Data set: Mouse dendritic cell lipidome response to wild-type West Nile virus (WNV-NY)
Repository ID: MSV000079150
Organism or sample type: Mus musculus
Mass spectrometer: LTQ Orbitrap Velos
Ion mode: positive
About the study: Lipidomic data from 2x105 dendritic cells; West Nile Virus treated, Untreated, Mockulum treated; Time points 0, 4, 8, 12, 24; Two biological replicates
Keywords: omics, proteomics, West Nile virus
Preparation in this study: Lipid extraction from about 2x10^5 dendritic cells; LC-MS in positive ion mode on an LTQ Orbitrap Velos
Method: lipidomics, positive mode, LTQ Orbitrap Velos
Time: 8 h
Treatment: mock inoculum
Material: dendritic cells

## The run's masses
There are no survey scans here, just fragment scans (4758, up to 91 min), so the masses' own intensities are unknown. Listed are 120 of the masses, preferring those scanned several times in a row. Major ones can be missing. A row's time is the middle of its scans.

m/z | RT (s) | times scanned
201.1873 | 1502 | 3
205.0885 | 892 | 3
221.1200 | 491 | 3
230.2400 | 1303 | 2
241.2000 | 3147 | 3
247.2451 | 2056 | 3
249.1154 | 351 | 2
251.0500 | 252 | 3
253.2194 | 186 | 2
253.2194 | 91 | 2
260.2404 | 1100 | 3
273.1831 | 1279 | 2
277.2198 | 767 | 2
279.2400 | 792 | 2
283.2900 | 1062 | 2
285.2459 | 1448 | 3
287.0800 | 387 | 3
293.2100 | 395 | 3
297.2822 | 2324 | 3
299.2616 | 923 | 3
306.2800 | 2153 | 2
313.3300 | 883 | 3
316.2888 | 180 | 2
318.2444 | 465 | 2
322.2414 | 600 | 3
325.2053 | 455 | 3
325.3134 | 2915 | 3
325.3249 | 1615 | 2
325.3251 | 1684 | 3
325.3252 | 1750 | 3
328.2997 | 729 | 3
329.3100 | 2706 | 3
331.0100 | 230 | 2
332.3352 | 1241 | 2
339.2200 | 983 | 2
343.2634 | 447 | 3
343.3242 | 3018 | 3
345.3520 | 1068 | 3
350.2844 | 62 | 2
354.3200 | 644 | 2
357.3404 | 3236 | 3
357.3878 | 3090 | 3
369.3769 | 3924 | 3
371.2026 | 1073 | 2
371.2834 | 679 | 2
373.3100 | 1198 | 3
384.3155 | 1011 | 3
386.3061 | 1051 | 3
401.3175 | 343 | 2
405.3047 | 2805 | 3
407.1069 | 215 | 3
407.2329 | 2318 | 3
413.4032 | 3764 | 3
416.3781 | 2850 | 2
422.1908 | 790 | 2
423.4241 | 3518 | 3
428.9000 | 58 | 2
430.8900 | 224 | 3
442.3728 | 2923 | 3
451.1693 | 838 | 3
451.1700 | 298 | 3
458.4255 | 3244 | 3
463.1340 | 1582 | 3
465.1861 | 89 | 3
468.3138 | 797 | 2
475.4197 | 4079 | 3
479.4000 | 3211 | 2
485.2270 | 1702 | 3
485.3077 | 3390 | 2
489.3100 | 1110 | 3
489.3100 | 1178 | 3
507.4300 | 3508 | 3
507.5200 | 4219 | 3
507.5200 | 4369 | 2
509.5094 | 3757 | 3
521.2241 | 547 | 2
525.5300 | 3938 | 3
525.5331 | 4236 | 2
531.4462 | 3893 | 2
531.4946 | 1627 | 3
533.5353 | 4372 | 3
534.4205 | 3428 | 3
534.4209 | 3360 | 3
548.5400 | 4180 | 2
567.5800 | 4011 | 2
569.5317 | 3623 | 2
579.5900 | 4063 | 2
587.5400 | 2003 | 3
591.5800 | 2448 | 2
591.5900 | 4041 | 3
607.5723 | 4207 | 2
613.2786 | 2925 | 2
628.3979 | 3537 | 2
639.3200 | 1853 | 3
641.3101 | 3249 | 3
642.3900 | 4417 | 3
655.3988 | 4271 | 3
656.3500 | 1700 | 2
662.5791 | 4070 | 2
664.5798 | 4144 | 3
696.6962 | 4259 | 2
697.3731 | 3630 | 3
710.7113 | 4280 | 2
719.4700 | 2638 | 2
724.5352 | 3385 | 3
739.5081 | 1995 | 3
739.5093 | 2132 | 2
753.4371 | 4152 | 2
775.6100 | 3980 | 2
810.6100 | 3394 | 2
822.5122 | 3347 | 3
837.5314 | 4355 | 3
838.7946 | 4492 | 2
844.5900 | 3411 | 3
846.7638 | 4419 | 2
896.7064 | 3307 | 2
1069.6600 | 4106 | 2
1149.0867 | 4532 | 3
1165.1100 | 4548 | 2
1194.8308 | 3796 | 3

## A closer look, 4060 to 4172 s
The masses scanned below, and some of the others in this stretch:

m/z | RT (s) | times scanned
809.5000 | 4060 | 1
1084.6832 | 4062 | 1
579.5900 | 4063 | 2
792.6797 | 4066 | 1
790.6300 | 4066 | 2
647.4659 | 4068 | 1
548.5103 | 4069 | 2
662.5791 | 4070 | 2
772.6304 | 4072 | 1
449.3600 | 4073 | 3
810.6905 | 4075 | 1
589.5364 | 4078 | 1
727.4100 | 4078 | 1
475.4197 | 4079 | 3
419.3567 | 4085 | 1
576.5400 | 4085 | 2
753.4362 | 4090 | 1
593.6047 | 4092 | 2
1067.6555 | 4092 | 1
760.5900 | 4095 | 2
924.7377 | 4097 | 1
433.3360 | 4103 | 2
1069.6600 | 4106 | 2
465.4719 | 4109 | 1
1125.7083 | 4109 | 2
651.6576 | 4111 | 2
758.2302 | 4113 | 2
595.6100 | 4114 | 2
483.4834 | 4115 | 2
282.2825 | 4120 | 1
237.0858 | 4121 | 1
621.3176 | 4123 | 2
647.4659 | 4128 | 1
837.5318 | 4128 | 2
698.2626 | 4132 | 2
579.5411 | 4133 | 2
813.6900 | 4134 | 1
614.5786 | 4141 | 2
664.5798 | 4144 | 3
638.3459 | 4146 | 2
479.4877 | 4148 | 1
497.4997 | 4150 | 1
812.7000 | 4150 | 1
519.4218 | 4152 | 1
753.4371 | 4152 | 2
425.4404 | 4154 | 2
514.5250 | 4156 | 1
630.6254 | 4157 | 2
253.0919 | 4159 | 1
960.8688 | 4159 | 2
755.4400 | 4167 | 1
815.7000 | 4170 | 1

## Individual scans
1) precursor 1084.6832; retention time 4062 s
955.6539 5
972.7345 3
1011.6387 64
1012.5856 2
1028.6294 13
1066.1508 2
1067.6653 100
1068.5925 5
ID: Losses from the precursor: NH3 to 1067.6653, C4H8 to 1028.6294. No formula scored well. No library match.

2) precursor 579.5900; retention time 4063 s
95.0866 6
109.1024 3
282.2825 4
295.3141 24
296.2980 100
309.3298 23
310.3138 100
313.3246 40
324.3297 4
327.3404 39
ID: [M+H]+ of C37H74N2O2; a weak lead is N-[2-(heptadecanoylamino)ethyl]octadecanamide, CCCCCCCCCCCCCCCCCC(=O)NCCNC(=O)CCCCCCCCCCCCCCCC or something close to it. (p = 0.66). Likely class: Fatty Acyls.
Peaks: m/z 95.0866 C7H11+ | m/z 282.2825 C18H36NO+ | m/z 295.3141 C19H39N2+ | m/z 296.2980 C19H38NO+ | m/z 309.3298 C20H41N2+ | m/z 310.3138 C20H40NO+ | m/z 313.3246 C19H41N2O+ | m/z 324.3297 C21H42NO+ | m/z 327.3404 C20H43N2O+

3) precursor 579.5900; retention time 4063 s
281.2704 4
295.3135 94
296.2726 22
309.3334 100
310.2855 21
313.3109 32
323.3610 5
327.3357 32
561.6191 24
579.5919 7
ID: The ion is C37H75N2O2+. This scan alone may not settle the call.

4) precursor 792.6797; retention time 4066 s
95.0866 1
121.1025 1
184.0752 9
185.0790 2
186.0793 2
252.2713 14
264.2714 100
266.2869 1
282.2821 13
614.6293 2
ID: Probably HexCer 42:2;O2, C48H91NO8, as [M+H-H2O]+. (p = 0.81).
Peaks: m/z 252.2713 C17H34N+ | m/z 264.2714 C18H34N+ | m/z 282.2821 C18H36NO+

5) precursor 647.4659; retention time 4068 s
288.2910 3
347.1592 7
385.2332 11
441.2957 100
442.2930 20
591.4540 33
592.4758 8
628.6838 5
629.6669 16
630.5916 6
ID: C42H64O3P+; most likely C42H63O3P as [M+H]+. No structure assigned. This scan alone may not settle the call. (p = 0.72).
Possible structures for C42H63O3P [M+H]+ (probability): Irgafos 168, CC(C)(C)c1ccc(OP(Oc2ccc(C(C)(C)C)cc2C(C)(C)C)Oc2ccc(C(C)(C)C)cc2C(C)(C)C)c(C(C)(C)C)c1: 0.26 | tris(2,4-dibutylphenyl) phosphite, CCCCc1ccc(OP(Oc2ccc(CCCC)cc2CCCC)Oc2ccc(CCCC)cc2CCCC)c(CCCC)c1: 0.07 | tris(2,3-dibutylphenyl) phosphite, CCCCc1cccc(OP(Oc2cccc(CCCC)c2CCCC)Oc2cccc(CCCC)c2CCCC)c1CCCC: 0.06 | something else: 0.61

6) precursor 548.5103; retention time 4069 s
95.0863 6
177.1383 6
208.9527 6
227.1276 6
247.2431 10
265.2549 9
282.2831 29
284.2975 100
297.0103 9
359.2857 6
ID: Best ion formula, uncertain: C35H66NO3+. (p = 0.51).
Peaks: m/z 95.0863 C7H11+ | m/z 247.2431 C18H31+ | m/z 265.2549 C18H33O+ | m/z 282.2831 C18H36NO+ | m/z 284.2975 C18H38NO+

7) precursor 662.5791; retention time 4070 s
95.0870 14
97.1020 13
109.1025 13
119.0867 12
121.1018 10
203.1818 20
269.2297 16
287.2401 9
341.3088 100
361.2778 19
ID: Best ion formula, uncertain: C41H76NO5+.
Peaks: m/z 95.0870 C7H11+ | m/z 97.1020 C7H13+ | m/z 109.1025 C8H13+ | m/z 119.0867 C9H11+ | m/z 121.1018 C9H13+ | m/z 203.1818 C15H23+ | m/z 269.2297 C20H29+ | m/z 287.2401 C20H31O+ | m/z 341.3088 C21H41O3+ | m/z 361.2778 C23H37O3+

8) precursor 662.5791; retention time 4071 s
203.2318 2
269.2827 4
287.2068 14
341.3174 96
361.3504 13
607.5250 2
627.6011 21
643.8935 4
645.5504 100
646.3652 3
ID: Best ion formula, uncertain: C41H76NO5+. This scan alone may not settle the call.

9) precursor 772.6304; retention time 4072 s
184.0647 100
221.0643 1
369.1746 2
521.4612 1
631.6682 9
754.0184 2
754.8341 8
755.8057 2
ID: Best ion formula, uncertain: C44H87NO7P+. This scan alone may not settle the call.

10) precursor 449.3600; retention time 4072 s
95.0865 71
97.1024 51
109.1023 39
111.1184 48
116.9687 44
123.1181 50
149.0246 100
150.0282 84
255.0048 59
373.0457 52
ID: Fragments with one fitting formula: 111.1184 C8H15+, 97.1024 C7H13+. No formula scored well. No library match.

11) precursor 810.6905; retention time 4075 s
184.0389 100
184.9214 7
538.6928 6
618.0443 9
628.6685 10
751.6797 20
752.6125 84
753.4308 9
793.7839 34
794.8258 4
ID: Probably HexCer 42:2;O2, C48H91NO8, as [M+H]+. This scan alone may not settle the call. (p = 0.78).
Peaks: m/z 752.6125 C44H82NO8+

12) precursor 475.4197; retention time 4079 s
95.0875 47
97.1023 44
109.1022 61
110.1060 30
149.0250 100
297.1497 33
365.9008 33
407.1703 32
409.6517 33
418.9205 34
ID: Best ion formula, uncertain: C31H55O3+. This scan alone may not settle the call.

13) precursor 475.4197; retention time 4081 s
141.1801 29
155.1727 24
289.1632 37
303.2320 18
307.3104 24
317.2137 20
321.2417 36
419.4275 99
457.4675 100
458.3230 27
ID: Best ion formula, uncertain: C31H55O3+. This scan alone may not settle the call. Much of the strong signal is not assigned to this ion.

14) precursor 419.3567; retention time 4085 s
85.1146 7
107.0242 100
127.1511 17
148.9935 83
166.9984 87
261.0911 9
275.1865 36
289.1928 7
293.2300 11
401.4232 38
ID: The ion is C27H47O3+. This scan alone may not settle the call. Much of the strong signal is not assigned to this ion.

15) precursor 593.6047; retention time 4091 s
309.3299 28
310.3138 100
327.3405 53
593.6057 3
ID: Likely CCCCCCCCCCCCCCCCCC(=O)NCCNC(=O)CCCCCCCCCCCCCCCCC or a close isomer (C38H76N2O2, [M+H]+). (p = 0.75). Likely class: Fatty Acyls.
Peaks: m/z 309.3299 C20H41N2+ | m/z 310.3138 C20H40NO+ | m/z 327.3405 C20H43N2O+ | m/z 593.6057 C38H77N2O2+ (precursor)

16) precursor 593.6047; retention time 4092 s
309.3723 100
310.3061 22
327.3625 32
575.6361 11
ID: The ion is C38H77N2O2+. This scan alone may not settle the call. Much of the strong signal is not assigned to this ion.

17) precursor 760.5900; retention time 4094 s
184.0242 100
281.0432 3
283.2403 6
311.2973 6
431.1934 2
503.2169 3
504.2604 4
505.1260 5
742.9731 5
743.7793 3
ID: Best ion formula, uncertain: C42H83NO8P+.

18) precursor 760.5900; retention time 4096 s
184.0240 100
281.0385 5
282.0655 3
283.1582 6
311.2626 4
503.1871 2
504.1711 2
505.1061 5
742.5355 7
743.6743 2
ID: Best ion formula, uncertain: C42H83NO8P+.

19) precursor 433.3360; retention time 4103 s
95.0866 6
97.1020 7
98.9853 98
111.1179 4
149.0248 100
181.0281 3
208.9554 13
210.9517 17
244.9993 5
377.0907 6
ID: Best ion formula, uncertain: C27H45O4+.

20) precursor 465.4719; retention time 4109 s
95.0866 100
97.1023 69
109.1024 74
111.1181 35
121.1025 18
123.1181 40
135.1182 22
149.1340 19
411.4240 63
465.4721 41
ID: Ranked ion formulas (unconfirmed): C31H61O2+, score 0.54. If C31H61O2+: assigned ions: 411.4240 C27H55O2+, 149.1340 C11H17+, 135.1182 C10H15+, 123.1181 C9H15+, 121.1025 C9H13+, 111.1181 C8H15+, 109.1024 C8H13+, 97.1023 C7H13+, 95.0866 C7H11+. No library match.

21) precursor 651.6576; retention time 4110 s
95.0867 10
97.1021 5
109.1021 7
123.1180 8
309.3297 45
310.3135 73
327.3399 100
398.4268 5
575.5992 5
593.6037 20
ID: Reads as inorganic or metal-containing ion. This scan alone may not settle the call. (p = 0.78)

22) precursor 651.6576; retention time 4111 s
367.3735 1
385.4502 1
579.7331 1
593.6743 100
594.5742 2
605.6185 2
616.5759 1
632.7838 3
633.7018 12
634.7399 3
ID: Reads as inorganic or metal-containing ion. This scan alone may not settle the call. (p = 0.78)

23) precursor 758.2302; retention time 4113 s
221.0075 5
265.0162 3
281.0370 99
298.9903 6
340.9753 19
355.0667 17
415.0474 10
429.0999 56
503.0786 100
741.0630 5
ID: Reads as siloxane background ion. This scan alone may not settle the call. (p = 0.93)

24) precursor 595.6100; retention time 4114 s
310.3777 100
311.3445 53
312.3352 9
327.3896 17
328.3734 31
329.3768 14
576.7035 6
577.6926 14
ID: The ion is C38H77N2O2+. What was isolated is the M+2 isotope of that ion.

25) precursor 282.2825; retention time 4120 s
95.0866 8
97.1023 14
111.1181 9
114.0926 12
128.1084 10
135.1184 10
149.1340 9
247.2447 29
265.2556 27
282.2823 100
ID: Tentatively the lipid FA 18:1 amide (C18H35NO, [M+H]+). (p = 0.53).
Peaks: m/z 95.0866 C7H11+ | m/z 97.1023 C7H13+ | m/z 111.1181 C8H15+ | m/z 114.0926 C6H12NO+ | m/z 128.1084 C7H14NO+ | m/z 135.1184 C10H15+ | m/z 149.1340 C11H17+ | m/z 247.2447 C18H31+ | m/z 265.2556 C18H33O+ | m/z 282.2823 C18H36NO+ (precursor)

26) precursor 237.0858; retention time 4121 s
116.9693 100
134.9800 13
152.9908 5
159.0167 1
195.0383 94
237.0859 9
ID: Likely calcium adduct ion: CaC8H21O3S+. (p = 0.93)

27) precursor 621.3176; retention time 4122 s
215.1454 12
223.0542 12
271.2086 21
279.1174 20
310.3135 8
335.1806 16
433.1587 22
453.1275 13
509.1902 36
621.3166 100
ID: C33H51O7P2+; most likely C33H50O7P2 as [M+H]+. No structure assigned. (p = 0.95). Likely class: Benzene and substituted derivatives.
Peaks: m/z 215.1454 C15H19O+ | m/z 223.0542 C11H12O3P+ | m/z 271.2086 C19H27O+ | m/z 433.1587 C19H31O7P2+ | m/z 453.1275 C21H27O7P2+ | m/z 509.1902 C25H35O7P2+ | m/z 621.3166 C33H51O7P2+ (precursor)

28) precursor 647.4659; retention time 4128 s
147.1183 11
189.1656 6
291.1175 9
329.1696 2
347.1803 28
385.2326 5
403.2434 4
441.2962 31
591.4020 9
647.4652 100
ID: [M+H]+ of C42H63O3P; a weak lead is Irgafos 168, CC(C)(C)c1ccc(OP(Oc2ccc(C(C)(C)C)cc2C(C)(C)C)Oc2ccc(C(C)(C)C)cc2C(C)(C)C)c(C(C)(C)C)c1 or something close to it. (p = 0.61). Likely class: Benzene and substituted derivatives.
Peaks: m/z 147.1183 C11H15+ | m/z 189.1656 C14H21+ | m/z 403.2434 C24H36O3P+ | m/z 591.4020 C38H56O3P+ | m/z 647.4652 C42H64O3P+ (precursor)
Possible structures for C42H63O3P [M+H]+ (probability): Irgafos 168, CC(C)(C)c1ccc(OP(Oc2ccc(C(C)(C)C)cc2C(C)(C)C)Oc2ccc(C(C)(C)C)cc2C(C)(C)C)c(C(C)(C)C)c1: 0.32 | tris(3,5-ditert-butylphenyl) phosphite, CC(C)(C)c1cc(OP(Oc2cc(C(C)(C)C)cc(C(C)(C)C)c2)Oc2cc(C(C)(C)C)cc(C(C)(C)C)c2)cc(C(C)(C)C)c1: 0.04 | something else: 0.64

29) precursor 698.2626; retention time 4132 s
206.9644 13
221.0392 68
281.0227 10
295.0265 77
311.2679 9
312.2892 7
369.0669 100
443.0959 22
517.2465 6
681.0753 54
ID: Reads as siloxane background ion. This scan alone may not settle the call. (p = 0.93)

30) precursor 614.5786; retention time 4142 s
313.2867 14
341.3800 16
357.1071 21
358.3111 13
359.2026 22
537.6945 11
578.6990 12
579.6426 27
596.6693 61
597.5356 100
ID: Best ion formula, uncertain: C37H76NO5+. This scan alone may not settle the call.

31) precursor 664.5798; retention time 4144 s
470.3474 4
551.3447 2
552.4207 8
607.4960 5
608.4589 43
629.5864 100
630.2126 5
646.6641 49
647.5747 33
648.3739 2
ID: Reads as inorganic or metal-containing ion. This scan alone may not settle the call. (p = 0.78)

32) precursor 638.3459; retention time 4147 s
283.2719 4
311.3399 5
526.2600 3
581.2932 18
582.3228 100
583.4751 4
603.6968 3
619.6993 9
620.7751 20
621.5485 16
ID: Best ion formula, uncertain: C33H54NO7P2+. Another ion of the same compound would help confirm this. (p = 0.52).
Peaks: m/z 582.3228 C30H50NO6P2+

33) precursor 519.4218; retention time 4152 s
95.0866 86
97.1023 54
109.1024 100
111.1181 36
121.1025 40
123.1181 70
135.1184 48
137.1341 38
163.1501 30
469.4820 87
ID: Fragments with one fitting formula: 163.1501 C12H19+, 137.1341 C10H17+, 135.1184 C10H15+, 111.1181 C8H15+, 97.1023 C7H13+. No formula scored well. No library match.

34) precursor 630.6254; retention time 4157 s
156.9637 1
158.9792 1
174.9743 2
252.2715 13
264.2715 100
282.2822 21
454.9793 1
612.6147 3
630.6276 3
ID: ceramide; Cer 18:1;O2/24:1; C42H81NO3; [M+H-H2O]+.
Peaks: m/z 252.2715 C17H34N+ | m/z 264.2715 C18H34N+ | m/z 282.2822 C18H36NO+ | m/z 630.6276 C42H80NO2+ (precursor)

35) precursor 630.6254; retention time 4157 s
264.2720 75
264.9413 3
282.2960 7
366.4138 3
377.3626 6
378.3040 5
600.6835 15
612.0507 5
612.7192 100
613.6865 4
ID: Lipid: Cer 18:1;O2/24:1 (C42H81NO3, [M+H-H2O]+).
Peaks: m/z 264.2720 C18H34N+

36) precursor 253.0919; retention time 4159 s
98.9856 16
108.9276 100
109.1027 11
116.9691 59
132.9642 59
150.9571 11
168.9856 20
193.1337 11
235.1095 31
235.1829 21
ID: Fragments with one fitting formula: 109.1027 C8H13+. No formula scored well. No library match.

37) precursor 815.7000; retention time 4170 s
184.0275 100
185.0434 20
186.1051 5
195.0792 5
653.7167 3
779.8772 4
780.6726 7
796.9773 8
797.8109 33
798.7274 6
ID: Best ion formula, uncertain: C47H94N2O6P+. What was isolated is the M+2 isotope of that ion.

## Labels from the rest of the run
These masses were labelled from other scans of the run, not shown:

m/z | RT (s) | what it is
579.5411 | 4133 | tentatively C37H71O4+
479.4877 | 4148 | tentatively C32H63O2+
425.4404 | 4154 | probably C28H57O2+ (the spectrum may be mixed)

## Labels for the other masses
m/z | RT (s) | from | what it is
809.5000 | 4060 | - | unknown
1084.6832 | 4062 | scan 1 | unknown
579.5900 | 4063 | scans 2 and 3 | tentatively N-[2-(heptadecanoylamino)ethyl]octadecanamide or an isomer, C37H74N2O2 [M+H]+, usually a lab contaminant
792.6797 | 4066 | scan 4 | likely HexCer 42:2;O2, C48H91NO8 [M+H-H2O]+
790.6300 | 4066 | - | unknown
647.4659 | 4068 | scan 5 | probably C42H63O3P [M+H]+
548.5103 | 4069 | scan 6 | tentatively C35H66NO3+
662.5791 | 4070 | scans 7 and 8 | tentatively C41H76NO5+
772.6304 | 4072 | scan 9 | tentatively C44H87NO7P+
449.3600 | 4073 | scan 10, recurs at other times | unknown (perhaps background, or a peak's tail)
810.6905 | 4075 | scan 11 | likely HexCer 42:2;O2, C48H91NO8 [M+H]+
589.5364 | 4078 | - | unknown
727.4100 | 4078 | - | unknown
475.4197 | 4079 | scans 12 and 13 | tentatively C31H55O3+
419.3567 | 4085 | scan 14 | probably C27H47O3+ (the spectrum may be mixed)
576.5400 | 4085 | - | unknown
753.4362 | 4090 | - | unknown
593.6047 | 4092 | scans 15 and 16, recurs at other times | likely CCCCCCCCCCCCCCCCCC(=O)NCCNC(=O)CCCCCCCCCCCCCCCCC or an isomer, C38H76N2O2 [M+H]+, usually a lab contaminant (perhaps background, or a peak's tail)
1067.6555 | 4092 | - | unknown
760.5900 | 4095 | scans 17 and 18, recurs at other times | tentatively C42H83NO8P+ (perhaps background, or a peak's tail)
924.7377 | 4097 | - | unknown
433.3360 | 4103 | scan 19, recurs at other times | tentatively C27H45O4+ (perhaps background, or a peak's tail)
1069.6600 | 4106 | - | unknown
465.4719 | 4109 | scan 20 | unknown
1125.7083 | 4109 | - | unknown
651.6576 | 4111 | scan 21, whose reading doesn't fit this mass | unknown
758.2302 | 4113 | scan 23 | probably a siloxane background ion
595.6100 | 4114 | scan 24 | perhaps an isotope peak of C38H77N2O2+
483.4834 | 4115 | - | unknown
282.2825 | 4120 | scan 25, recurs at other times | tentatively FA 18:1 amide, C18H35NO [M+H]+, usually a lab contaminant (perhaps background, or a peak's tail)
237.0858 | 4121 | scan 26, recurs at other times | probably a calcium adduct ion (perhaps background, or a peak's tail)
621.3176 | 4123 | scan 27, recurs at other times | probably C33H50O7P2 [M+H]+ (perhaps background, or a peak's tail)
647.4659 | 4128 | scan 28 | tentatively Irgafos 168 or an isomer, C42H63O3P [M+H]+, usually a lab contaminant
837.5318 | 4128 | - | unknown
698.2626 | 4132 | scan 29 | probably a siloxane background ion
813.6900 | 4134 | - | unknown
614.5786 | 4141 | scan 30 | tentatively C37H76NO5+
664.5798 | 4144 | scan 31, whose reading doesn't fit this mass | unknown
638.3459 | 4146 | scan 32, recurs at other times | tentatively C33H54NO7P2+ (perhaps background, or a peak's tail)
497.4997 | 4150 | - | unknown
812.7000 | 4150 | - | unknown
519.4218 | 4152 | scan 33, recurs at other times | unknown (perhaps background, or a peak's tail)
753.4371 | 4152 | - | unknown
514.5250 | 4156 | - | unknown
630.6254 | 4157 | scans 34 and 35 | Cer 18:1;O2/24:1, C42H81NO3 [M+H-H2O]+
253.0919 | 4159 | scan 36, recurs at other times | unknown (perhaps background, or a peak's tail)
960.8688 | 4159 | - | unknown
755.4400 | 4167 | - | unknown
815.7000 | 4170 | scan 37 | perhaps an isotope peak of C47H94N2O6P+